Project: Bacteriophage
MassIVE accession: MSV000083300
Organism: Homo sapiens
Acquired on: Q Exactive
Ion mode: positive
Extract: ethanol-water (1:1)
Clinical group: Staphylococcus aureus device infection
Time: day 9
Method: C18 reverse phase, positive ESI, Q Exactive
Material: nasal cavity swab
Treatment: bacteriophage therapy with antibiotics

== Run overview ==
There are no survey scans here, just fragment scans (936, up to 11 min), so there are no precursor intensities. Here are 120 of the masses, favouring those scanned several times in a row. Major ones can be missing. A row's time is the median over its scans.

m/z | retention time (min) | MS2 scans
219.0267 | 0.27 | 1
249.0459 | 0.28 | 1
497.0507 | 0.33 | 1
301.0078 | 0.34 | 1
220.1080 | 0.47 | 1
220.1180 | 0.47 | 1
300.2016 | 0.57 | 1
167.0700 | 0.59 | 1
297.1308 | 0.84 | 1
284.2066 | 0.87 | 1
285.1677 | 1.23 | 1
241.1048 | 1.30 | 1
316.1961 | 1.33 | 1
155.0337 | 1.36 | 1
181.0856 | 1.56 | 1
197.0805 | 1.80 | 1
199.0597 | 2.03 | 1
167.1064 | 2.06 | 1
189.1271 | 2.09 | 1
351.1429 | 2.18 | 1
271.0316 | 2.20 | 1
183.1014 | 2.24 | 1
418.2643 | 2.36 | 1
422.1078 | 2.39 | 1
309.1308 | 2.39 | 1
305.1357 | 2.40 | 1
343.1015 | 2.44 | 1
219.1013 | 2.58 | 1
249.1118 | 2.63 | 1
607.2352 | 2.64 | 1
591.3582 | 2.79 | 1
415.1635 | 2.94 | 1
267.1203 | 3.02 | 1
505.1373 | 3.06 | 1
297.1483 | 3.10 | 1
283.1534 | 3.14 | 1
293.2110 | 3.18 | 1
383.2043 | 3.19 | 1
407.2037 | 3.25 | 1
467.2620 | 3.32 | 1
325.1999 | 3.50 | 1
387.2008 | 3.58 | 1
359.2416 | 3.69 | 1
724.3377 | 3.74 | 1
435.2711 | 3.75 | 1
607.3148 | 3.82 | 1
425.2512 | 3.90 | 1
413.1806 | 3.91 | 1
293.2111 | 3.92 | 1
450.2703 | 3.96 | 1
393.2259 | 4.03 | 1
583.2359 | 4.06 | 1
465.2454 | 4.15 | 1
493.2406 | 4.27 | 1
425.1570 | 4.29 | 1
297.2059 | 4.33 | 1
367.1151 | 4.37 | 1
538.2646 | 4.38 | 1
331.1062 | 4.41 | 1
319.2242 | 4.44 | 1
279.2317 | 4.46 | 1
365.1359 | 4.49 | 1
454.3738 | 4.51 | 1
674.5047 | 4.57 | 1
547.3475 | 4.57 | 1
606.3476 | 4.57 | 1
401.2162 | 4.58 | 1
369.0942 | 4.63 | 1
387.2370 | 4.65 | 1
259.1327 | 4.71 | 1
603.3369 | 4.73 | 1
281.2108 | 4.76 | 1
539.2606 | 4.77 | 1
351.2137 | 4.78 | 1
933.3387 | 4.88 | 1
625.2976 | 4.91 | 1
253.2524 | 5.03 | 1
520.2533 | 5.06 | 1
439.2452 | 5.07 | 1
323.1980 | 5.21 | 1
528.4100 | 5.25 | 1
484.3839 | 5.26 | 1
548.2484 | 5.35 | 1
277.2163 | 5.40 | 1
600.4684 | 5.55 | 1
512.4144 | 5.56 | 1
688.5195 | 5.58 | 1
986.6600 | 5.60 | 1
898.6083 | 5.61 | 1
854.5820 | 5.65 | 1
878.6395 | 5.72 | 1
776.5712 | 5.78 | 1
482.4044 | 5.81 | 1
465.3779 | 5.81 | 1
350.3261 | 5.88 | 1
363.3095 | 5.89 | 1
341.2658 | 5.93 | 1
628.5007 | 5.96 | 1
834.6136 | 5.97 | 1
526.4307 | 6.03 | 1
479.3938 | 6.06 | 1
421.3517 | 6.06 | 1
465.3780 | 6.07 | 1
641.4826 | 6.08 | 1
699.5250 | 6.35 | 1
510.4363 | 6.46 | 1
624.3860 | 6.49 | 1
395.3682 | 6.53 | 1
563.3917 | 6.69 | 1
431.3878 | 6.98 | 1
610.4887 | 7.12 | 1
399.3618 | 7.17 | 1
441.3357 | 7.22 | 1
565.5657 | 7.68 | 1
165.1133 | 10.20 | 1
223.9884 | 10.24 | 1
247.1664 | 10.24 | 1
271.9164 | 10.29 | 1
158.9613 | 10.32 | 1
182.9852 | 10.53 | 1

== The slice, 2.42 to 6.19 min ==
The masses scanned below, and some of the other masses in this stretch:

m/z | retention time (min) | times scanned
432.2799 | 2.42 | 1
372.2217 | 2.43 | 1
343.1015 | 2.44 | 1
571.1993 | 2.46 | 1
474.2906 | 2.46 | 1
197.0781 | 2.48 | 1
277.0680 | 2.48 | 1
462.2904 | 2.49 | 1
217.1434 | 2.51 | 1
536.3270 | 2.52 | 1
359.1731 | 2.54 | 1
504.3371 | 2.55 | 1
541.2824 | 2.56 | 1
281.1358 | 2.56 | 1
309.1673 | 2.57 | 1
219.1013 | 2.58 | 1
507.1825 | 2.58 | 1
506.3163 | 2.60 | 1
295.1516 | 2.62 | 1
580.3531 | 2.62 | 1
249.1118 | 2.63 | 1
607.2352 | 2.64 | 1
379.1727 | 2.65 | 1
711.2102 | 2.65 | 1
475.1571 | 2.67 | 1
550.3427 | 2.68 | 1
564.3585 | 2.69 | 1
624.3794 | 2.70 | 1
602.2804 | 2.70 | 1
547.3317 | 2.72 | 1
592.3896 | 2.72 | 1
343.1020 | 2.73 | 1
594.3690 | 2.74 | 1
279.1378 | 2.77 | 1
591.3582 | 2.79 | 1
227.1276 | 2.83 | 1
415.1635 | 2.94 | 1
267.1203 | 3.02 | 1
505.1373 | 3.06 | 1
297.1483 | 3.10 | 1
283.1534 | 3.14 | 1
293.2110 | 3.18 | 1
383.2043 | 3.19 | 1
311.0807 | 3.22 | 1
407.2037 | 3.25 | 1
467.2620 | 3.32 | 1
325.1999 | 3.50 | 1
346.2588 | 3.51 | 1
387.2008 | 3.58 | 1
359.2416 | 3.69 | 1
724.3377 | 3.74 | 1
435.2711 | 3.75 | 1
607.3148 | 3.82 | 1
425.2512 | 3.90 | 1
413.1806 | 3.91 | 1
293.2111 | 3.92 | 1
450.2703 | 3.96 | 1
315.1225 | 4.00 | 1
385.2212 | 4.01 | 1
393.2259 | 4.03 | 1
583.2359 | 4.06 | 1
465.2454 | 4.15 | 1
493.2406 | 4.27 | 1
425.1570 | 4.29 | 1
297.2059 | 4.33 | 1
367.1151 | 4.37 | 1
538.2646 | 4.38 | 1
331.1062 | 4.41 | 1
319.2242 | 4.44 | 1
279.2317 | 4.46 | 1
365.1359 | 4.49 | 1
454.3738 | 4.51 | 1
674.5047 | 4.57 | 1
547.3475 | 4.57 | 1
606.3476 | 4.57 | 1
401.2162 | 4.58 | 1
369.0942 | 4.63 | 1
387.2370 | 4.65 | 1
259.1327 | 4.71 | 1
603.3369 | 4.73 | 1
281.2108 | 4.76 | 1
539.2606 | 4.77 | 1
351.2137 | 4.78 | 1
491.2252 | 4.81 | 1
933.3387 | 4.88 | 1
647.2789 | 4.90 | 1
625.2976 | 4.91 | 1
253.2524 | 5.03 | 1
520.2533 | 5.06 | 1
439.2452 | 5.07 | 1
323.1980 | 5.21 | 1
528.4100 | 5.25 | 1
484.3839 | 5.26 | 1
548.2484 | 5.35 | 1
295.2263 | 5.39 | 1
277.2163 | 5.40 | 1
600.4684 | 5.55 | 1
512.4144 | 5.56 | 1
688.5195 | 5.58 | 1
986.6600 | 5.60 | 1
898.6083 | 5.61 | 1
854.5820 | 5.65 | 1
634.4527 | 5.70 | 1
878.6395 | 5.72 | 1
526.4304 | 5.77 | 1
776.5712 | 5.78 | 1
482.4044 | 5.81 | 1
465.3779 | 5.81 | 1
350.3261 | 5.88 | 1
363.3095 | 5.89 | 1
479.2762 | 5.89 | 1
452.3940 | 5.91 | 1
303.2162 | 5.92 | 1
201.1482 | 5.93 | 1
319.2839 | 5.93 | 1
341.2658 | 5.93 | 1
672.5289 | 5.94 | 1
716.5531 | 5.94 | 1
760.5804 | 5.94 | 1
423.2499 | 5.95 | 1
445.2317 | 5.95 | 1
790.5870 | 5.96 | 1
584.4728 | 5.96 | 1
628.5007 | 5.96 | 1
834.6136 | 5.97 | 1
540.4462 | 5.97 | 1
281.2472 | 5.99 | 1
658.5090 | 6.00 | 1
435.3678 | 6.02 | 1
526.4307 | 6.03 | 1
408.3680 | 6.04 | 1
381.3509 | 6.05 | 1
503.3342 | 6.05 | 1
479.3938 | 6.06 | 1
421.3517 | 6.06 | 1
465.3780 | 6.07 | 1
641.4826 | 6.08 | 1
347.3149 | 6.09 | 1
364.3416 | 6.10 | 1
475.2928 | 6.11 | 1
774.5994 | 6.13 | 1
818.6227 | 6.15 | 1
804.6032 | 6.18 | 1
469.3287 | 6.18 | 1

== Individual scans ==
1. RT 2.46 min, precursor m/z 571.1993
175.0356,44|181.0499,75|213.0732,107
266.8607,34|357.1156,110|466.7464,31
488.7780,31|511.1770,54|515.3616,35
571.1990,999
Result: Ion C24H36NaO14+, likely [M+Na]+ of C24H36O14; structure open. This scan alone may not settle the call.
Assigned peaks:
175.0356 C8H8NaO3+
181.0499 C9H9O4+
213.0732 C8H14NaO5+
357.1156 C14H22NaO9+
511.1770 C22H32NaO12+
571.1990 C24H36NaO14+ precursor

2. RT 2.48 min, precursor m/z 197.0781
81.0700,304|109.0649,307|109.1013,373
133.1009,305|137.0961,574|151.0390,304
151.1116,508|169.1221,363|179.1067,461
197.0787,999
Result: Ion formula probably C8H14NaO4+.
Structure candidates for C8H14O4 [M+Na]+, most likely first:
Suberic acid, O=C(O)CCCCCCC(=O)O, p=13%
something else, p=87%
Assigned peaks:
81.0700 C6H9+
109.0649 C7H9O+
197.0787 C8H14NaO4+ precursor

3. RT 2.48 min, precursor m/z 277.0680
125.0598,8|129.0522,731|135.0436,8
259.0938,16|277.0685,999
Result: Tentatively 2-[2-(2-hydroxyethoxy)ethoxycarbonyl]benzoic acid, O=C(O)c1ccccc1C(=O)OCCOCCO (C12H14O6, [M+Na]+). Likely class: Benzene and substituted derivatives.
Structure candidates for C12H14O6 [M+Na]+, most likely first:
2-[2-(2-hydroxyethoxy)ethoxycarbonyl]benzoic acid, O=C(O)c1ccccc1C(=O)OCCOCCO, p=56%
something else, p=44%
Assigned peaks:
129.0522 C4H10NaO3+
277.0685 C12H14NaO6+ precursor

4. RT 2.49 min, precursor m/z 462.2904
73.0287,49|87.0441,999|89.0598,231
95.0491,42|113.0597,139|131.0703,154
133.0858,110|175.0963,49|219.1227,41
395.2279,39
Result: Ion C19H44NO11+, likely [M+NH4]+ of C19H40O11; structure open. Likely class: Organooxygen compounds.
Structure candidates for C19H40O11 [M+NH4]+, most likely first:
COC(O)COCCOCCOCCOCCOCCOCCOCCOCCO, p=18%
OCCOCCOCCOCCOCCOCCOCCOCCOCCOCO, p=5%
something else, p=77%
Assigned peaks:
73.0287 C3H5O2+
87.0441 C4H7O2+
89.0598 C4H9O2+
95.0491 C6H7O+
113.0597 C6H9O2+
131.0703 C6H11O3+
133.0858 C6H13O3+
175.0963 C8H15O4+
219.1227 C10H19O5+

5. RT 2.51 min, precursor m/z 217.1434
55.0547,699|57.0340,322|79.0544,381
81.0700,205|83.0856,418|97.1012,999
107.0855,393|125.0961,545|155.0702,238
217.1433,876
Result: A weak lead: MG 8:0;O, C11H22O5, [M+H-H2O]+.
Assigned peaks:
55.0547 C4H7+
57.0340 C3H5O+
79.0544 C6H7+
81.0700 C6H9+
83.0856 C6H11+
97.1012 C7H13+
107.0855 C8H11+
125.0961 C8H13O+
155.0702 C8H11O3+
217.1433 C11H21O4+ precursor

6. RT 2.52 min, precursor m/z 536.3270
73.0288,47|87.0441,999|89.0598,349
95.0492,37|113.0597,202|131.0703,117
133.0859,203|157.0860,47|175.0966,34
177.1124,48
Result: Ion C22H50NO13+, likely [M+NH4]+ of C22H46O13; structure open.
Assigned peaks:
73.0288 C3H5O2+
87.0441 C4H7O2+
89.0598 C4H9O2+
113.0597 C6H9O2+
131.0703 C6H11O3+
133.0859 C6H13O3+
157.0860 C8H13O3+
177.1124 C8H17O4+

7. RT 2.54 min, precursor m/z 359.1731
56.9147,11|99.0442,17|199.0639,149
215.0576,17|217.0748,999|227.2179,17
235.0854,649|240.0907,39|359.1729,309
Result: Likely metal adduct ion.

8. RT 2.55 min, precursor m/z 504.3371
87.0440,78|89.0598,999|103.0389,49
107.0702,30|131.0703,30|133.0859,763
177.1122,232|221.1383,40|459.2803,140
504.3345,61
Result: Tentatively CCOCCOCCOCCOCCOCCOCCOCCOCCOCCOCCO (C22H46O11, [M+NH4]+). Likely class: Organooxygen compounds.
Structure candidates for C22H46O11 [M+NH4]+, most likely first:
CCOCCOCCOCCOCCOCCOCCOCCOCCOCCOCCO, p=64%
OCCOCCOCCOCCOCCCCOCCOCCOCCOCCOCCO, p=3%
something else, p=33%
Assigned peaks:
87.0440 C4H7O2+
89.0598 C4H9O2+
103.0389 C4H7O3+
133.0859 C6H13O3+
177.1122 C8H17O4+
221.1383 C10H21O5+
459.2803 C20H43O11+
504.3345 C22H50NO11+ precursor

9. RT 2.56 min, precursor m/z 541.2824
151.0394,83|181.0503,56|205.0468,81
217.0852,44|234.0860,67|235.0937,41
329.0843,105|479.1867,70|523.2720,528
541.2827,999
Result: Comes out with scan 6, and together they fit one molecule, C22H46O13, as [M+NH4]+ there and [M+Na]+ here. The ion is then C22H46NaO13+.
Assigned peaks:
151.0394 C8H7O3+
181.0503 C9H9O4+
217.0852 C13H13O3+
523.2720 C22H44NaO12+
541.2827 C22H46NaO13+ precursor

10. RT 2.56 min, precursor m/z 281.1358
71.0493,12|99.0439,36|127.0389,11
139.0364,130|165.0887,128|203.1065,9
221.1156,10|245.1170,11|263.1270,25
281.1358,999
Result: Ion C13H22NaO5+, likely [M+Na]+ of C13H22O5; structure open.
Assigned peaks:
71.0493 C4H7O+
99.0439 C5H7O2+
127.0389 C6H7O3+
139.0364 C5H8NaO3+
165.0887 C8H14NaO2+
203.1065 C13H15O2+
221.1156 C11H18NaO3+
281.1358 C13H22NaO5+ precursor

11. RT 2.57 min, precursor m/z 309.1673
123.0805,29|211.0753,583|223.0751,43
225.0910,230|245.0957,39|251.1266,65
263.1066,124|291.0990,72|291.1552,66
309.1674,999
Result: Ion formula probably C15H26NaO5+. This scan alone may not settle the call.

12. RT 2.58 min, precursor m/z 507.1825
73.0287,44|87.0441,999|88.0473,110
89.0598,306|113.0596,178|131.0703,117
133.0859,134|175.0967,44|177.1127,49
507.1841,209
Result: By mass alone: 133.0859 C6H13O3+, 131.0703 C6H11O3+, 113.0596 C6H9O2+, 89.0598 C4H9O2+, 87.0441 C4H7O2+. Candidate ion formulas, none certain: C20H31N2O13+ 0.21.

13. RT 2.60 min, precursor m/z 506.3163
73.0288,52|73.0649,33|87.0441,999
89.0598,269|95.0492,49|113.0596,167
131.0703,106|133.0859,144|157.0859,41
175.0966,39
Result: Ion formula probably C21H48NO12+. Likely class: Organooxygen compounds.
Structure candidates for C21H44O12 [M+NH4]+, most likely first:
OCCOCCOCC(COCCOCCO)(COCCOCCO)COCCOCCO, p=10%
COC(O)COCCOCCOCCOCCOCCOCCOCCOCCOCCO, p=5%
something else, p=85%
Assigned peaks:
73.0288 C3H5O2+
87.0441 C4H7O2+
89.0598 C4H9O2+
95.0492 C6H7O+
113.0596 C6H9O2+
131.0703 C6H11O3+
133.0859 C6H13O3+
157.0859 C8H13O3+

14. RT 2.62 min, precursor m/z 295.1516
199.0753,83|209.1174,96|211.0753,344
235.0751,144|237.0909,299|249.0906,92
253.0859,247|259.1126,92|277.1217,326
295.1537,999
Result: Unknown.

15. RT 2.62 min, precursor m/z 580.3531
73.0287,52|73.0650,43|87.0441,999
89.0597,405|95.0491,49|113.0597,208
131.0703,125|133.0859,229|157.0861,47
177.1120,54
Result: Ion formula probably C24H54NO14+. Likely class: Organooxygen compounds.
Structure candidates for C24H50O14 [M+NH4]+, most likely first:
OCCOCCOCCOCCOCCOCCOCCOCCOCCOCCOCCOCCOO, p=20%
OCCOCCOCCOCCOCCOCCOOCCOCCOCCOCCOCCOCCO, p=4%
something else, p=76%
Assigned peaks:
73.0287 C3H5O2+
73.0650 C4H9O+
87.0441 C4H7O2+
89.0597 C4H9O2+
95.0491 C6H7O+
113.0597 C6H9O2+
131.0703 C6H11O3+
133.0859 C6H13O3+
157.0861 C8H13O3+
177.1120 C8H17O4+

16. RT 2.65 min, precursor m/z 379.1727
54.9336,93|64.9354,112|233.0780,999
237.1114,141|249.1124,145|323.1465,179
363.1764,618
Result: Ion formula probably C18H28NaO7+.
Assigned peaks:
233.0780 C11H14NaO4+
237.1114 C13H17O4+
249.1124 C14H17O4+
323.1465 C15H24NaO6+

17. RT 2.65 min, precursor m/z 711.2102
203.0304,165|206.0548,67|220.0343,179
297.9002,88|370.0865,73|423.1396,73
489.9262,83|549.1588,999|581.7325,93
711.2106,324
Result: Ion C30H40NaO18+, likely [M+Na]+ of C30H40O18; structure open. Likely class: Tannins. This scan alone may not settle the call.
Structure candidates for C30H40O18 [M+Na]+, most likely first:
COc1cc(C(=O)OCC2OC(Oc3c(OC)cc(CO)cc3OC)C(O)C(O)C2O)cc(OC)c1OC1OC(CO)C(O)C(O)C1O (in silico), p=13%
COc1cc(OC2OC(COC(=O)c3cc(OC)c(OC4OC(CO)C(O)C(O)C4O)c(OC)c3)C(O)C(O)C2O)cc(OC)c1OC (in silico), p=6%
something else, p=81%
Assigned peaks:
220.0343 C9H9NaO5+•
549.1588 C24H30NaO13+
711.2106 C30H40NaO18+ precursor

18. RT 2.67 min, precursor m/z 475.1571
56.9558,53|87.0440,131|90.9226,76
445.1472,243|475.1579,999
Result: Ion formula probably C22H28NaO10+.
Assigned peaks:
87.0440 C4H7O2+
445.1472 C21H26NaO9+
475.1579 C22H28NaO10+ precursor

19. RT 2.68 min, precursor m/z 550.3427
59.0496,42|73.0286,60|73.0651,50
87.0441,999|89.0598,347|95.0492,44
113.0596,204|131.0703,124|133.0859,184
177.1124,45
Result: Ion C23H52NO13+, likely [M+NH4]+ of C23H48O13; structure open.
Structure candidates for C23H48O13 [M+NH4]+, most likely first:
COC(O)COCCOCCOCCOCCOCCOCCOCCOCCOCCOCCO, p=18%
OCCOCCOCCOCC(COCCOCCO)(COCCOCCO)COCCOCCO, p=4%
something else, p=78%
Assigned peaks:
59.0496 C3H7O+
73.0286 C3H5O2+
73.0651 C4H9O+
87.0441 C4H7O2+
89.0598 C4H9O2+
95.0492 C6H7O+
113.0596 C6H9O2+
131.0703 C6H11O3+
133.0859 C6H13O3+
177.1124 C8H17O4+

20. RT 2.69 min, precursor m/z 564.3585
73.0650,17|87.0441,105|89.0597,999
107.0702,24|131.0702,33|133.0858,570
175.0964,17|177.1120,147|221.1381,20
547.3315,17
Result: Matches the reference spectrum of dodecaethylene glycol. Formula C24H50O13, ion [M+NH4]+, structure OCCOCCOCCOCCOCCOCCOCCOCCOCCOCCOCCOCCO. (Organooxygen compounds).
Assigned peaks:
73.0650 C4H9O+
87.0441 C4H7O2+
89.0597 C4H9O2+
131.0702 C6H11O3+
133.0858 C6H13O3+
175.0964 C8H15O4+
177.1120 C8H17O4+
221.1381 C10H21O5+
547.3315 C24H51O13+

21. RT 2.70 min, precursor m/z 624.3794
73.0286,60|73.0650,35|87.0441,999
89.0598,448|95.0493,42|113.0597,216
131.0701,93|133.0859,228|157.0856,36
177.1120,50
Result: By mass alone: 133.0859 C6H13O3+, 131.0701 C6H11O3+, 113.0597 C6H9O2+, 89.0598 C4H9O2+, 87.0441 C4H7O2+, 73.0286 C3H5O2+.

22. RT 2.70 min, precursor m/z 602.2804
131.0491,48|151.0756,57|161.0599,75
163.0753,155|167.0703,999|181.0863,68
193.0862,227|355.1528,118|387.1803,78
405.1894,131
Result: Tentatively COc1cc(CC(CO)C(COC2OC(CO)C(O)C(O)C2O)Cc2cc(OC)c(O)c(OC)c2)cc(OC)c1O or a related isomer (C28H40O13, [M+NH4]+). Likely class: Lignan glycosides.
Structure candidates for C28H40O13 [M+NH4]+, most likely first:
COc1cc(CC(CO)C(COC2OC(CO)C(O)C(O)C2O)Cc2cc(OC)c(O)c(OC)c2)cc(OC)c1O, p=23%
COCC(Cc1cc(OC)c(O)c(OC)c1)C(COC1OC(CO)C(O)C(O)C1O)Cc1cc(O)c(O)c(OC)c1, p=4%
COc1cc(CC(CO)C(CO)Cc2cc(OC)c(OC3OC(CO)C(O)C(O)C3O)c(OC)c2)cc(OC)c1O, p=3%
something else, p=70%
Assigned peaks:
131.0491 C9H7O+
151.0756 C9H11O2+
161.0599 C10H9O2+
163.0753 C10H11O2+
167.0703 C9H11O3+
181.0863 C10H13O3+
193.0862 C11H13O3+

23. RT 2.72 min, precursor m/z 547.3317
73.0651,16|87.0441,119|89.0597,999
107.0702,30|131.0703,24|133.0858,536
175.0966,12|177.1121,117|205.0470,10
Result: Elutes with scan 20, and together they fit one molecule, C24H50O13, as [M+NH4]+ there and [M+H]+ here. Tentatively dodecaethylene glycol, OCCOCCOCCOCCOCCOCCOCCOCCOCCOCCOCCOCCO (C24H50O13, [M+H]+). Likely class: Organooxygen compounds.
Structure candidates for C24H50O13 [M+H]+, most likely first:
dodecaethylene glycol, OCCOCCOCCOCCOCCOCCOCCOCCOCCOCCOCCOCCO, p=60%
something else, p=40%
Assigned peaks:
87.0441 C4H7O2+
89.0597 C4H9O2+
133.0858 C6H13O3+
177.1121 C8H17O4+

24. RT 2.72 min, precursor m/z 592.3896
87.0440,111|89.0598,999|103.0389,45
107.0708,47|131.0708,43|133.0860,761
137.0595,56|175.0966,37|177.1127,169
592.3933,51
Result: Ion C26H58NO13+, likely [M+NH4]+ of C26H54O13; structure open. Likely class: Organooxygen compounds.
Structure candidates for C26H54O13 [M+NH4]+, most likely first:
CCOCCOCCOCCOCCOCCOCCOCCOCCOCCOCCOCCOCCO, p=43%
OCCOCCOCCOCCOCCOCCCCOCCOCCOCCOCCOCCOCCO, p=5%
something else, p=52%
Assigned peaks:
87.0440 C4H7O2+
89.0598 C4H9O2+
103.0389 C4H7O3+
107.0708 C4H11O3+
131.0708 C6H11O3+
133.0860 C6H13O3+
137.0595 C8H9O2+
177.1127 C8H17O4+
592.3933 C26H58NO13+ precursor

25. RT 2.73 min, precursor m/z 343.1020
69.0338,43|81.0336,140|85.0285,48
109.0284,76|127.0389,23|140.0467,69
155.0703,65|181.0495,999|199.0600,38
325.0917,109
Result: Tentatively COc1cc(C(=O)OCC2OC(O)C(O)C(O)C2O)cc(OC)c1O or a related isomer (C15H20O10, [M+H-H2O]+). Likely class: Tannins.
Assigned peaks:
69.0338 C4H5O+
81.0336 C5H5O+
85.0285 C4H5O2+
109.0284 C6H5O2+
155.0703 C8H11O3+
181.0495 C9H9O4+
325.0917 C15H17O8+

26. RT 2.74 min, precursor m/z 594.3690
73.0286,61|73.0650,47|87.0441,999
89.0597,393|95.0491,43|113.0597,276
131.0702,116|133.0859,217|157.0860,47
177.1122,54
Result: Ion C25H56NO14+, likely [M+NH4]+ of C25H52O14; structure open.
Structure candidates for C25H52O14 [M+NH4]+, most likely first:
COC(O)COCCOCCOCCOCCOCCOCCOCCOCCOCCOCCOCCO, p=16%
OCCOCCOCCOCCOCCOCCOCCOCC(O)COCCOCCOCCOCCO (in silico), p=3%
something else, p=81%
Assigned peaks:
73.0286 C3H5O2+
73.0650 C4H9O+
87.0441 C4H7O2+
89.0597 C4H9O2+
95.0491 C6H7O+
113.0597 C6H9O2+
131.0702 C6H11O3+
133.0859 C6H13O3+
157.0860 C8H13O3+
177.1122 C8H17O4+

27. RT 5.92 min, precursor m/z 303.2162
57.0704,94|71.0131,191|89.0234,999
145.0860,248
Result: Tentatively dibutyl 2-butoxybutanedioate, CCCCOC(=O)CC(OCCCC)C(=O)OCCCC (C16H30O5, [M+H]+).
Structure candidates for C16H30O5 [M+H]+, most likely first:
dibutyl 2-butoxybutanedioate, CCCCOC(=O)CC(OCCCC)C(=O)OCCCC, p=60%
bis(2-methylpropyl) 2-(2-methylpropoxy)butanedioate, CC(C)COC(=O)CC(OCC(C)C)C(=O)OCC(C)C, p=9%
something else, p=31%
Assigned peaks:
57.0704 C4H9+
71.0131 C3H3O2+
89.0234 C3H5O3+
145.0860 C7H13O3+

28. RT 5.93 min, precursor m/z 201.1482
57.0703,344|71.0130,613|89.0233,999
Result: Ion C11H21O3+, likely [M+H]+ of C11H20O3; structure open.
Structure candidates for C11H20O3 [M+H]+, most likely first:
octyl 3-oxopropanoate, CCCCCCCCOC(=O)CC=O, p=11%
butyl 3-butoxyprop-2-enoate, CCCCOC=CC(=O)OCCCC, p=9%
something else, p=80%
Assigned peaks:
57.0703 C4H9+
71.0130 C3H3O2+
89.0233 C3H5O3+

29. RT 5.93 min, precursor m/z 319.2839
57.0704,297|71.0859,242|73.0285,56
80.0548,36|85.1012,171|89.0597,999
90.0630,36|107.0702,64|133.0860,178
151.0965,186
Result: C18H38O4, seen as [M+H]+. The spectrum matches Triethylene Glycol Monododecyl Ether, C(COCCOCCO)OCCCCCCCCCCCC (MSI level 2). The spectrum does not place double bonds or branches.
Assigned peaks:
57.0704 C4H9+
71.0859 C5H11+
85.1012 C6H13+
107.0702 C4H11O3+
151.0965 C6H15O4+

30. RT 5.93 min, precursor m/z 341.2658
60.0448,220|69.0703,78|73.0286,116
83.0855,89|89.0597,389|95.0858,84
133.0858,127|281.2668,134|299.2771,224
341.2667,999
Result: Appears at about the same time as scan 29, and the two masses fit one molecule, C18H38O4, as [M+H]+ there and [M+Na]+ here. [M+Na]+ of C18H38O4; probably Triethylene Glycol Monododecyl Ether, CCCCCCCCCCCCOCCOCCOCCO or a near isomer. Likely class: Organooxygen compounds. This ion alone may not settle the call.
Assigned peaks:
69.0703 C5H9+
73.0286 C3H5O2+
83.0855 C6H11+
95.0858 C7H11+
341.2667 C18H38NaO4+ precursor

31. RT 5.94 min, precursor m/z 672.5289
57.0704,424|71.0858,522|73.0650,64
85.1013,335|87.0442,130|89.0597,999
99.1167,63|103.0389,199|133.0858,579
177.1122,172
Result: By mass alone: 133.0858 C6H13O3+, 103.0389 C4H7O3+, 99.1167 C7H15+, 89.0597 C4H9O2+, 87.0442 C4H7O2+, 85.1013 C6H13+, 73.0650 C4H9O+, 71.0858 C5H11+, 57.0704 C4H9+.

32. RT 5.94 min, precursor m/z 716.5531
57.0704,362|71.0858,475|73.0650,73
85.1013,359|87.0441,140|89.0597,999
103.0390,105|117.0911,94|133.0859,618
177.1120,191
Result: Tentatively CCCCCCCCCCCCCCOCCOCCOCCOCCOCCOCCOCCOCCOCCOCCOCCO or a related isomer (C36H74O12, [M+NH4]+).
Assigned peaks:
57.0704 C4H9+
71.0858 C5H11+
73.0650 C4H9O+
85.1013 C6H13+
87.0441 C4H7O2+
89.0597 C4H9O2+
103.0390 C4H7O3+
117.0911 C6H13O2+
133.0859 C6H13O3+
177.1120 C8H17O4+

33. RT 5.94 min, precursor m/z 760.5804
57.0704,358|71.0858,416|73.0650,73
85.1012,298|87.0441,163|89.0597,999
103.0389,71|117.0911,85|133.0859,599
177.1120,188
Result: Tentatively CCCCCCCCCCCCCCOCCOCCOCCOCCOCCOCCOCCOCCOCCOCCOCCOCCO or a related isomer (C38H78O13, [M+NH4]+). Likely class: Organooxygen compounds.
Assigned peaks:
57.0704 C4H9+
71.0858 C5H11+
73.0650 C4H9O+
85.1012 C6H13+
87.0441 C4H7O2+
89.0597 C4H9O2+
103.0389 C4H7O3+
117.0911 C6H13O2+
133.0859 C6H13O3+
177.1120 C8H17O4+

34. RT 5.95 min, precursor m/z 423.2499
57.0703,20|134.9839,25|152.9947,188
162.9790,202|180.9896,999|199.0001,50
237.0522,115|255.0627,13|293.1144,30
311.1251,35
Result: Tentatively dibutyl 2-dibutoxyphosphorylbutanedioate, CCCCOC(=O)CC(C(=O)OCCCC)P(=O)(OCCCC)OCCCC (C20H39O7P, [M+H]+). Likely class: Organic phosphonic acids and derivatives.
Structure candidates for C20H39O7P [M+H]+, most likely first:
dibutyl 2-dibutoxyphosphorylbutanedioate, CCCCOC(=O)CC(C(=O)OCCCC)P(=O)(OCCCC)OCCCC, p=63%
something else, p=37%
Assigned peaks:
152.9947 C3H6O5P+
162.9790 C4H4O5P+
180.9896 C4H6O6P+
199.0001 C4H8O7P+
237.0522 C8H14O6P+

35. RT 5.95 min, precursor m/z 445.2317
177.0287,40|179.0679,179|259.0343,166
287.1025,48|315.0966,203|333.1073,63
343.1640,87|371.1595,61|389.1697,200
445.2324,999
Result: Comes out with scan 34, and together they fit one molecule, C20H39O7P, as [M+H]+ there and [M+Na]+ here. Tentatively dibutyl 2-dibutoxyphosphorylbutanedioate, CCCCOC(=O)CC(C(=O)OCCCC)P(=O)(OCCCC)OCCCC (C20H39O7P, [M+Na]+). Likely class: Organic phosphonic acids and derivatives.
Structure candidates for C20H39O7P [M+Na]+, most likely first:
dibutyl 2-dibutoxyphosphorylbutanedioate, CCCCOC(=O)CC(C(=O)OCCCC)P(=O)(OCCCC)OCCCC, p=54%
CC(C)COC(=O)CC(C(=O)OCC(C)C)P(=O)(OCC(C)C)OCC(C)C (in silico), p=6%
something else, p=40%
Assigned peaks:
177.0287 C4H11NaO4P+
179.0679 C8H12NaO3+
259.0343 C8H13NaO6P+
287.1025 C11H21NaO5P+
315.0966 C12H21NaO6P+
333.1073 C12H23NaO7P+
343.1640 C15H29NaO5P+
371.1595 C16H29NaO6P+
389.1697 C16H31NaO7P+
445.2324 C20H39NaO7P+ precursor

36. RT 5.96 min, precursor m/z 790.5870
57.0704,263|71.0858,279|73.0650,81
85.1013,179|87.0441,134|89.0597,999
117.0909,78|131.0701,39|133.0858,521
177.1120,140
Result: Ion C39H84NO14+, likely [M+NH4]+ of C39H80O14; structure open.
Structure candidates for C39H80O14 [M+NH4]+, most likely first:
CCCCCCCCCCCCCOCCOCCOCCOCCOCCOCCOCCOCCOCCOCCOCCOCCOCCO, p=26%
CC(C)CCCCCCCCCCOCCOCCOCCOCCOCCOCCOCCOCCOCCOCCOCCOCCOCCO, p=5%
something else, p=69%
Assigned peaks:
57.0704 C4H9+
71.0858 C5H11+
73.0650 C4H9O+
85.1013 C6H13+
87.0441 C4H7O2+
89.0597 C4H9O2+
117.0909 C6H13O2+
133.0858 C6H13O3+
177.1120 C8H17O4+

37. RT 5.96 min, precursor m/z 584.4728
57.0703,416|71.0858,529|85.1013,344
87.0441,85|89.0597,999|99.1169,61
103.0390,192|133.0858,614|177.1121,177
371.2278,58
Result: Tentatively CCCCCCCCCCCCCCOCCOCCOCCOCCOCCOCCOCCOCCO or a related isomer (C30H62O9, [M+NH4]+). Likely class: Organooxygen compounds.
Assigned peaks:
57.0703 C4H9+
71.0858 C5H11+
85.1013 C6H13+
87.0441 C4H7O2+
89.0597 C4H9O2+
99.1169 C7H15+
103.0390 C4H7O3+
133.0858 C6H13O3+
177.1121 C8H17O4+
371.2278 C16H35O9+

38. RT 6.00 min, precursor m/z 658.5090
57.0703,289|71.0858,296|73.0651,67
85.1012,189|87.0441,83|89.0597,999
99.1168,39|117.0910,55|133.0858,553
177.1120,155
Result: Tentatively C13-Alcohol-10-ethoxylate, CCCCCCCCCCCCCOCCOCCOCCOCCOCCOCCOCCOCCOCCOCCO or a related isomer (C33H68O11, [M+NH4]+). Likely class: Organooxygen compounds.
Structure candidates for C33H68O11 [M+NH4]+, most likely first:
C13-Alcohol-10-ethoxylate, CCCCCCCCCCCCCOCCOCCOCCOCCOCCOCCOCCOCCOCCOCCO, p=38%
CC(C)CCCCCCCCCCOCCOCCOCCOCCOCCOCCOCCOCCOCCOCCO, p=4%
something else, p=58%
Assigned peaks:
57.0703 C4H9+
71.0858 C5H11+
73.0651 C4H9O+
85.1012 C6H13+
87.0441 C4H7O2+
89.0597 C4H9O2+
117.0910 C6H13O2+
133.0858 C6H13O3+
177.1120 C8H17O4+

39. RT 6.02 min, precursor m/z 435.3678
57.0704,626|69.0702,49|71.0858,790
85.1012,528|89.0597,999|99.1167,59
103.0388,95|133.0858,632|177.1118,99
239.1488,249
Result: Tentatively CCCCCCCCCCCCCCOCCOCCOCCOCCOCCO or a related isomer (C24H50O6, [M+H]+). Likely class: Organooxygen compounds.
Assigned peaks:
57.0704 C4H9+
69.0702 C5H9+
71.0858 C5H11+
85.1012 C6H13+
99.1167 C7H15+
103.0388 C4H7O3+
239.1488 C10H23O6+

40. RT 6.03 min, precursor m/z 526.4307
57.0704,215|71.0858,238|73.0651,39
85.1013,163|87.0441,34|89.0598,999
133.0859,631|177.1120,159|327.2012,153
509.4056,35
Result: Tentatively CCCCCCCCCCCCCOCCOCCOCCOCCOCCOCCOCCO or a related isomer (C27H56O8, [M+NH4]+). Likely class: Organooxygen compounds.
Assigned peaks:
57.0704 C4H9+
71.0858 C5H11+
85.1013 C6H13+
327.2012 C14H31O8+

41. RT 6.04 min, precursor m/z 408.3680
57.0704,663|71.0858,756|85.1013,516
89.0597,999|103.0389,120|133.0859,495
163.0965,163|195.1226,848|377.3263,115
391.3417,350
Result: Tentatively 2-[2-[2-(2-tetradecoxyethoxy)ethoxy]ethoxy]ethanol, CCCCCCCCCCCCCCOCCOCCOCCOCCO or a related isomer (C22H46O5, [M+NH4]+).
Assigned peaks:
57.0704 C4H9+
71.0858 C5H11+
85.1013 C6H13+
103.0389 C4H7O3+
163.0965 C7H15O4+
195.1226 C8H19O5+
377.3263 C21H45O5+
391.3417 C22H47O5+

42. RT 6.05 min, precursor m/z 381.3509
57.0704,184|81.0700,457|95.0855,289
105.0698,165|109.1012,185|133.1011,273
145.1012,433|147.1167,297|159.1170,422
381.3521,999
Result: Ion C28H45+, likely [M+H-2H2O]+ of C28H48O2; structure open. Likely class: Steroids and steroid derivatives.
Assigned peaks:
57.0704 C4H9+
81.0700 C6H9+
95.0855 C7H11+
105.0698 C8H9+
109.1012 C8H13+
133.1011 C10H13+
145.1012 C11H13+
147.1167 C11H15+
159.1170 C12H15+
381.3521 C28H45+ precursor

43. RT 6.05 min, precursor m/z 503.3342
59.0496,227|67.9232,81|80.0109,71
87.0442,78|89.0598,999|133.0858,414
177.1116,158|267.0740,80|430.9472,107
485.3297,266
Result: By mass alone: 133.0858 C6H13O3+, 89.0598 C4H9O2+, 87.0442 C4H7O2+, 59.0496 C3H7O+. Candidate ion formulas, none certain: C28H48NaO6+ 0.17.

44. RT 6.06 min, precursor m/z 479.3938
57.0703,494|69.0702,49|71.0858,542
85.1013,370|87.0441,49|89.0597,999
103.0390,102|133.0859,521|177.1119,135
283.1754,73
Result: Tentatively 3,6,9,12,15,18-Hexaoxadotriacontan-1-ol, CCCCCCCCCCCCCCOCCOCCOCCOCCOCCOCCO or a related isomer (C26H54O7, [M+H]+). Likely class: Organooxygen compounds.
Assigned peaks:
57.0703 C4H9+
69.0702 C5H9+
71.0858 C5H11+
85.1013 C6H13+
87.0441 C4H7O2+
103.0390 C4H7O3+
283.1754 C12H27O7+

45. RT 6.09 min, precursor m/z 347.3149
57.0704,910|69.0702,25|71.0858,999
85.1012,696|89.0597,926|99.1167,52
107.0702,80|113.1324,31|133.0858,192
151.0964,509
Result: [M+H]+ of C20H42O4; probably 2-[2-(2-tetradecoxyethoxy)ethoxy]ethanol, CCCCCCCCCCCCCCOCCOCCOCCO or a near isomer. Likely class: Organooxygen compounds.
Assigned peaks:
57.0704 C4H9+
71.0858 C5H11+
85.1012 C6H13+
99.1167 C7H15+
107.0702 C4H11O3+
151.0964 C6H15O4+

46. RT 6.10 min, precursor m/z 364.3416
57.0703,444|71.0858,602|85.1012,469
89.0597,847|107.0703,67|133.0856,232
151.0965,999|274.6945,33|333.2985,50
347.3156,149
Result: Elutes with scan 45, and the two masses fit one molecule, C20H42O4, as [M+H]+ there and [M+NH4]+ here. [M+NH4]+ of C20H42O4; probably 2-[2-(2-tetradecoxyethoxy)ethoxy]ethanol, CCCCCCCCCCCCCCOCCOCCOCCO or a near isomer. Likely class: Organooxygen compounds.
Assigned peaks:
57.0703 C4H9+
71.0858 C5H11+
85.1012 C6H13+
107.0703 C4H11O3+
151.0965 C6H15O4+
347.3156 C20H43O4+

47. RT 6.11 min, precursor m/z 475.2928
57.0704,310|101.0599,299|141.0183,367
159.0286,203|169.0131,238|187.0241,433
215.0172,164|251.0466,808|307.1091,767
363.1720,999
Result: By mass alone: 159.0286 C6H7O5+, 141.0183 C6H5O4+, 101.0599 C5H9O2+, 57.0704 C4H9+.

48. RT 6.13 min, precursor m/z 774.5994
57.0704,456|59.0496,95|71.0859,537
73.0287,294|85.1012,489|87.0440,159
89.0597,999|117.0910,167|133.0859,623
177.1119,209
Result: By mass alone: 133.0859 C6H13O3+, 117.0910 C6H13O2+, 89.0597 C4H9O2+, 87.0440 C4H7O2+, 85.1012 C6H13+, 73.0287 C3H5O2+, 71.0859 C5H11+, 59.0496 C3H7O+, 57.0704 C4H9+.

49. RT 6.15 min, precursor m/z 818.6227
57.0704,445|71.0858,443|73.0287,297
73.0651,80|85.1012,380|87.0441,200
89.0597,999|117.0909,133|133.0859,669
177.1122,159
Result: Tentatively CCCCCCCCCCCCCCCOCCOCCOCCOCCOCCOCCOCCOCCOCCOCCOCCOCCOCCO or a related isomer (C41H84O14, [M+NH4]+). Likely class: Organooxygen compounds.
Assigned peaks:
57.0704 C4H9+
71.0858 C5H11+
73.0287 C3H5O2+
73.0651 C4H9O+
85.1012 C6H13+
87.0441 C4H7O2+
89.0597 C4H9O2+
117.0909 C6H13O2+
133.0859 C6H13O3+
177.1122 C8H17O4+

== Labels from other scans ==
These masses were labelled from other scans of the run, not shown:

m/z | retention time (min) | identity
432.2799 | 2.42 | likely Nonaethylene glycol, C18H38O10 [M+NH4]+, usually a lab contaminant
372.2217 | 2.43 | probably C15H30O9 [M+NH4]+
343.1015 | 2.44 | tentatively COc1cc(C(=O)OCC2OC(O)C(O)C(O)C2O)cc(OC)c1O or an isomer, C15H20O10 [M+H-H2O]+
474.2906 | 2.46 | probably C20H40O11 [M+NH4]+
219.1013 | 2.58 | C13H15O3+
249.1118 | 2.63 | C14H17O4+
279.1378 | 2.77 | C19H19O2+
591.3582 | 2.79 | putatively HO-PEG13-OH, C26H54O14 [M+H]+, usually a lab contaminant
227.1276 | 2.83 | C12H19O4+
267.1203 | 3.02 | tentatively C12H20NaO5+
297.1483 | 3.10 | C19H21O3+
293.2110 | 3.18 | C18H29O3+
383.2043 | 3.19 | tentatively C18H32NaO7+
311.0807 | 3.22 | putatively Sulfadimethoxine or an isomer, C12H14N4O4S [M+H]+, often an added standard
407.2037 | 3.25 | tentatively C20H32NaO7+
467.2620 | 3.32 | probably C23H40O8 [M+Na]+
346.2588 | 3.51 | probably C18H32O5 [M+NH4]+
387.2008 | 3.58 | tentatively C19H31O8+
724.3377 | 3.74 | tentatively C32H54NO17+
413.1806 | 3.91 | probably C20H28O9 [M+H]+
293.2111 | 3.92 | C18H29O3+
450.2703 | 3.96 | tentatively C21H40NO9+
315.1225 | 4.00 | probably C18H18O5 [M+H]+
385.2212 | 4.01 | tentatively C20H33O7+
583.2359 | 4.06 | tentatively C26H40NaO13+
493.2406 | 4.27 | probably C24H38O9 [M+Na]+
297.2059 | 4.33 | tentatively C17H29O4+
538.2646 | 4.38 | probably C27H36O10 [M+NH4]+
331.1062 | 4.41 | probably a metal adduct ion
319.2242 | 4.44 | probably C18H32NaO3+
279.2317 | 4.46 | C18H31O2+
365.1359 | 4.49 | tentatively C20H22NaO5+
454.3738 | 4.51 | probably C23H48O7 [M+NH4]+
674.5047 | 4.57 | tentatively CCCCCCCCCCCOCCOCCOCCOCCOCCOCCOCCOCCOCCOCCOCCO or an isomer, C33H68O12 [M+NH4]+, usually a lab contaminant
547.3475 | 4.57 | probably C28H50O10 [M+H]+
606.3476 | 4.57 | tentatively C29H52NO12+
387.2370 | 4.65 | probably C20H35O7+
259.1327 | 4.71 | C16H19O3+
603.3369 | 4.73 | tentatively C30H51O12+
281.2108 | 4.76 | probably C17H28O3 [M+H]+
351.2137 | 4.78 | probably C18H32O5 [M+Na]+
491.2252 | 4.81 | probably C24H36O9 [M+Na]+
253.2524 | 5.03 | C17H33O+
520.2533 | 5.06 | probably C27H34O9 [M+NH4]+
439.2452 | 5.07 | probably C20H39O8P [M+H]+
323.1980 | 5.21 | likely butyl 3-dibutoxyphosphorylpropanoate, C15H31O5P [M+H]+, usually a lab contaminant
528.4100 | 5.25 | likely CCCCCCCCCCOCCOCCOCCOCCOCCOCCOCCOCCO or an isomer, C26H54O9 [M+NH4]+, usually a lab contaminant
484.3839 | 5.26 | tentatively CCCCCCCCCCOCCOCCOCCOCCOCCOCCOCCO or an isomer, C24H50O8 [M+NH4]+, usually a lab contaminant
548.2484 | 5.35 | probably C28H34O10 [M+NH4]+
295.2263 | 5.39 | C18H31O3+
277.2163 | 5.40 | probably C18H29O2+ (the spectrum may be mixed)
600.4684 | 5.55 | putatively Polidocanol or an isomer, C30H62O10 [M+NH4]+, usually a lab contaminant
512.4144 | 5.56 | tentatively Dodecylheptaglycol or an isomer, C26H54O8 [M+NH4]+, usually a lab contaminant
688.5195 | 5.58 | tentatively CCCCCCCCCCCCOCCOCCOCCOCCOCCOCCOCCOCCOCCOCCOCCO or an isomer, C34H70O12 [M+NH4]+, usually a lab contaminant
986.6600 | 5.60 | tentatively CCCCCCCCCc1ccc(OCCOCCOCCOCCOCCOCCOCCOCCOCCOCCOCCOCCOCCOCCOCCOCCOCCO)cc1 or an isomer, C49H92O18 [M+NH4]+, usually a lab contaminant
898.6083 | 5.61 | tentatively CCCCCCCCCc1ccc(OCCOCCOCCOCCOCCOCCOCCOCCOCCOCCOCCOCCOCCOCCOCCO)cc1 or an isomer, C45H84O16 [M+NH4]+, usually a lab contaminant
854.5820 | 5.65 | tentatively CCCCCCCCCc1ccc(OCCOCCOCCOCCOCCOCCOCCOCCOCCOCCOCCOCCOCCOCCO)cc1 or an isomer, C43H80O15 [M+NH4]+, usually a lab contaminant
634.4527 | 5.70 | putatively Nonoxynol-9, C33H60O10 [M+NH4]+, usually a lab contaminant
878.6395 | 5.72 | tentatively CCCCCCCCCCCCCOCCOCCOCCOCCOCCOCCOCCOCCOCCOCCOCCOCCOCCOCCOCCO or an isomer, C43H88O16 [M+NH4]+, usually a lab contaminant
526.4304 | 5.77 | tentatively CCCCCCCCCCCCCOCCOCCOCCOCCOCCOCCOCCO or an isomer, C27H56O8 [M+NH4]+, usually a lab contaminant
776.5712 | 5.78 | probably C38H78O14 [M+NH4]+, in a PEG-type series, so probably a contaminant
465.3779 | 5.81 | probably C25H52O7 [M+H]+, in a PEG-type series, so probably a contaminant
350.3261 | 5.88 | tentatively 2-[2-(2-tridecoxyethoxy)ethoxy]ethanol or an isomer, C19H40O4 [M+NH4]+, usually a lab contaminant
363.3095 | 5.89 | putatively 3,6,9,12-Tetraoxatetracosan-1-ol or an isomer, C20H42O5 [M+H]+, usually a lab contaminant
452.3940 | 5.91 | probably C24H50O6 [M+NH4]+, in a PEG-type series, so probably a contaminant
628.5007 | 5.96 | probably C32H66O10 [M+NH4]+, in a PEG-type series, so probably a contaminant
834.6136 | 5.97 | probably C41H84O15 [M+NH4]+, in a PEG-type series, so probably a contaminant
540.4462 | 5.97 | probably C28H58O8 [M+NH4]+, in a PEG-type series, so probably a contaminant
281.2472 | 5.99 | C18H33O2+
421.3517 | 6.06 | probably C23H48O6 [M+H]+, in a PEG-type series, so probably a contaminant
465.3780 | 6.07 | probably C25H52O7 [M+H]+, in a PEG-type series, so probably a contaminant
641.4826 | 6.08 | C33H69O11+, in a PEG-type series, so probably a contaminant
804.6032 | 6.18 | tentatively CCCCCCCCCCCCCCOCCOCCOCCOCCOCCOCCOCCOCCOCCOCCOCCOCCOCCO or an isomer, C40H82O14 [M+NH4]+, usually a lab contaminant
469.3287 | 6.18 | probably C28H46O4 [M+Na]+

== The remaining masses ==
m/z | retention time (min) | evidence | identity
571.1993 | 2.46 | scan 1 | probably C24H36O14 [M+Na]+
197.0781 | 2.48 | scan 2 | tentatively C8H14NaO4+
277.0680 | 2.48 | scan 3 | tentatively 2-[2-(2-hydroxyethoxy)ethoxycarbonyl]benzoic acid, C12H14O6 [M+Na]+, usually a lab contaminant
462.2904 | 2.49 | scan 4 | probably C19H40O11 [M+NH4]+, in a PEG-type series, so probably a contaminant
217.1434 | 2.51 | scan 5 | tentatively MG 8:0;O, C11H22O5 [M+H-H2O]+
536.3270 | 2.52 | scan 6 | probably C22H46O13 [M+NH4]+, in a PEG-type series, so probably a contaminant
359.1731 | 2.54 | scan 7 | probably a metal adduct ion
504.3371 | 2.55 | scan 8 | tentatively CCOCCOCCOCCOCCOCCOCCOCCOCCOCCOCCO, C22H46O11 [M+NH4]+, usually a lab contaminant
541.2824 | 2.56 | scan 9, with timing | probably [M+Na]+ of the molecule that gives 536.3270 (C22H46O13), in a PEG-type series, so probably a contaminant
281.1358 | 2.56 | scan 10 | probably C13H22O5 [M+Na]+
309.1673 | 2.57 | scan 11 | tentatively C15H26NaO5+
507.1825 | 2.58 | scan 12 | no label
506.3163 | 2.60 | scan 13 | tentatively C21H48NO12+, in a PEG-type series, so probably a contaminant
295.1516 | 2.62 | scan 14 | no label
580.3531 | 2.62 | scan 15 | tentatively C24H54NO14+, in a PEG-type series, so probably a contaminant
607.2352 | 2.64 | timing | probably [M+Na]+ of the molecule that gives 602.2804 (C28H40O13)
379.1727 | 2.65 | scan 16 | tentatively C18H28NaO7+
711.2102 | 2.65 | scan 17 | probably C30H40O18 [M+Na]+
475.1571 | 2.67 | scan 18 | tentatively C22H28NaO10+
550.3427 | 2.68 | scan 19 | probably C23H48O13 [M+NH4]+, in a PEG-type series, so probably a contaminant
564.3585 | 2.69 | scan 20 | putatively dodecaethylene glycol, C24H50O13 [M+NH4]+, usually a lab contaminant
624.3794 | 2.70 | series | likely an ethoxylated polymer, one of a series 44.026 Da apart in neutral mass
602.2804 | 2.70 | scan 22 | tentatively COc1cc(CC(CO)C(COC2OC(CO)C(O)C(O)C2O)Cc2cc(OC)c(O)c(OC)c2)cc(OC)c1O or an isomer, C28H40O13 [M+NH4]+
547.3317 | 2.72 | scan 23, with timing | probably [M+H]+ of the molecule that gives 564.3585 (putatively dodecaethylene glycol), usually a lab contaminant
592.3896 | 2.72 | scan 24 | probably C26H54O13 [M+NH4]+, in a PEG-type series, so probably a contaminant
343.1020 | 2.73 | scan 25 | tentatively COc1cc(C(=O)OCC2OC(O)C(O)C(O)C2O)cc(OC)c1O or an isomer, C15H20O10 [M+H-H2O]+
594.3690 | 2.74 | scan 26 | probably C25H52O14 [M+NH4]+, in a PEG-type series, so probably a contaminant
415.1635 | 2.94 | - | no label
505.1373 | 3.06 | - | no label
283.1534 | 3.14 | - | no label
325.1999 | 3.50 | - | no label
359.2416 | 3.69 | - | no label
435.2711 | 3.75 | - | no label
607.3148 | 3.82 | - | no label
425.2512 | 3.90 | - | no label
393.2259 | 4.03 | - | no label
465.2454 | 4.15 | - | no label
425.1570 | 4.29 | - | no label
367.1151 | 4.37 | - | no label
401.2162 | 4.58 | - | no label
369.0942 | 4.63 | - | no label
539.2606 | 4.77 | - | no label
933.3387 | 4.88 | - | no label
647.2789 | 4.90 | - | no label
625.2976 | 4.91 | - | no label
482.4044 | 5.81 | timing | probably [M+NH4]+ of the molecule that gives 465.3779 (C25H52O7), in a PEG-type series, so probably a contaminant
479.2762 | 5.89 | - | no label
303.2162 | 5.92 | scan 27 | tentatively dibutyl 2-butoxybutanedioate, C16H30O5 [M+H]+, usually a lab contaminant
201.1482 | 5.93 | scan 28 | probably C11H20O3 [M+H]+
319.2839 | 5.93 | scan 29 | putatively Triethylene Glycol Monododecyl Ether or an isomer, C18H38O4 [M+H]+, usually a lab contaminant
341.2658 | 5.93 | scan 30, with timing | probably [M+Na]+ of the molecule that gives 319.2839 (putatively Triethylene Glycol Monododecyl Ether or an isomer), usually a lab contaminant
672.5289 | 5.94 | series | likely an ethoxylated polymer, one of a series 44.026 Da apart in neutral mass
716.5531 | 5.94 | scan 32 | tentatively CCCCCCCCCCCCCCOCCOCCOCCOCCOCCOCCOCCOCCOCCOCCOCCO or an isomer, C36H74O12 [M+NH4]+, usually a lab contaminant
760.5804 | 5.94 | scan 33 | tentatively CCCCCCCCCCCCCCOCCOCCOCCOCCOCCOCCOCCOCCOCCOCCOCCOCCO or an isomer, C38H78O13 [M+NH4]+, usually a lab contaminant
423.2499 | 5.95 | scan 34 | tentatively dibutyl 2-dibutoxyphosphorylbutanedioate, C20H39O7P [M+H]+, usually a lab contaminant
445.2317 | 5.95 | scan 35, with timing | probably [M+Na]+ of the molecule that gives 423.2499 (tentatively dibutyl 2-dibutoxyphosphorylbutanedioate), usually a lab contaminant
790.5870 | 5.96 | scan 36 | probably C39H80O14 [M+NH4]+, in a PEG-type series, so probably a contaminant
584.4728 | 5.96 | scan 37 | tentatively CCCCCCCCCCCCCCOCCOCCOCCOCCOCCOCCOCCOCCO or an isomer, C30H62O9 [M+NH4]+, usually a lab contaminant
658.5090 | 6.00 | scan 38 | tentatively C13-Alcohol-10-ethoxylate or an isomer, C33H68O11 [M+NH4]+, usually a lab contaminant
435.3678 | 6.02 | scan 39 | tentatively CCCCCCCCCCCCCCOCCOCCOCCOCCOCCO or an isomer, C24H50O6 [M+H]+, usually a lab contaminant
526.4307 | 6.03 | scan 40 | tentatively CCCCCCCCCCCCCOCCOCCOCCOCCOCCOCCOCCO or an isomer, C27H56O8 [M+NH4]+, usually a lab contaminant
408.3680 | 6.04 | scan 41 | tentatively 2-[2-[2-(2-tetradecoxyethoxy)ethoxy]ethoxy]ethanol or an isomer, C22H46O5 [M+NH4]+, usually a lab contaminant
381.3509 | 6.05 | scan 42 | probably C28H48O2 [M+H-2H2O]+
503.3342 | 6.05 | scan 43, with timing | probably [M+K]+ of the molecule that gives 465.3780 (C25H52O7), in a PEG-type series, so probably a contaminant
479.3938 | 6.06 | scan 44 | tentatively 3,6,9,12,15,18-Hexaoxadotriacontan-1-ol or an isomer, C26H54O7 [M+H]+, usually a lab contaminant
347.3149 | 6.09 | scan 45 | likely 2-[2-(2-tetradecoxyethoxy)ethoxy]ethanol or an isomer, C20H42O4 [M+H]+, usually a lab contaminant
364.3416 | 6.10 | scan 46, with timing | probably [M+NH4]+ of the molecule that gives 347.3149 (likely 2-[2-(2-tetradecoxyethoxy)ethoxy]ethanol or an isomer), usually a lab contaminant
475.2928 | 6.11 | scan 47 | no label
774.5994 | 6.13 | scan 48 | no label
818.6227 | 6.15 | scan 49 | tentatively CCCCCCCCCCCCCCCOCCOCCOCCOCCOCCOCCOCCOCCOCCOCCOCCOCCOCCO or an isomer, C41H84O14 [M+NH4]+, usually a lab contaminant

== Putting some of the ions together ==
- At 2.52 min, 2 masses probably come from one molecule, C22H46O13, in a PEG-type series, so probably a contaminant: 536.3270 [M+NH4]+ and 541.2824 [M+Na]+.
- At 2.69 min, 2 masses probably come from one molecule, putatively dodecaethylene glycol (C24H50O13), usually a lab contaminant: 564.3585 [M+NH4]+ and 547.3317 [M+H]+.
- At 2.70 min, 2 masses probably come from one molecule, tentatively COc1cc(CC(CO)C(COC2OC(CO)C(O)C(O)C2O)Cc2cc(OC)c(O)c(OC)c2)cc(OC)c1O or an isomer (C28H40O13): 602.2804 [M+NH4]+ and 607.2352 [M+Na]+.
- At 5.81 min, 2 masses probably come from one molecule, C25H52O7, in a PEG-type series, so probably a contaminant: 465.3779 [M+H]+ and 482.4044 [M+NH4]+.
- At 5.93 min, 2 masses probably come from one molecule, putatively Triethylene Glycol Monododecyl Ether or an isomer (C18H38O4), usually a lab contaminant: 319.2839 [M+H]+ and 341.2658 [M+Na]+.
- At 5.95 min, 2 masses probably come from one molecule, tentatively dibutyl 2-dibutoxyphosphorylbutanedioate (C20H39O7P), usually a lab contaminant: 423.2499 [M+H]+ and 445.2317 [M+Na]+.
- At 6.07 min, 2 masses probably come from one molecule, C25H52O7, in a PEG-type series, so probably a contaminant: 465.3780 [M+H]+ and 503.3342 [M+K]+.
- At 6.09 min, 2 masses probably come from one molecule, likely 2-[2-(2-tetradecoxyethoxy)ethoxy]ethanol or an isomer (C20H42O4), usually a lab contaminant: 347.3149 [M+H]+ and 364.3416 [M+NH4]+.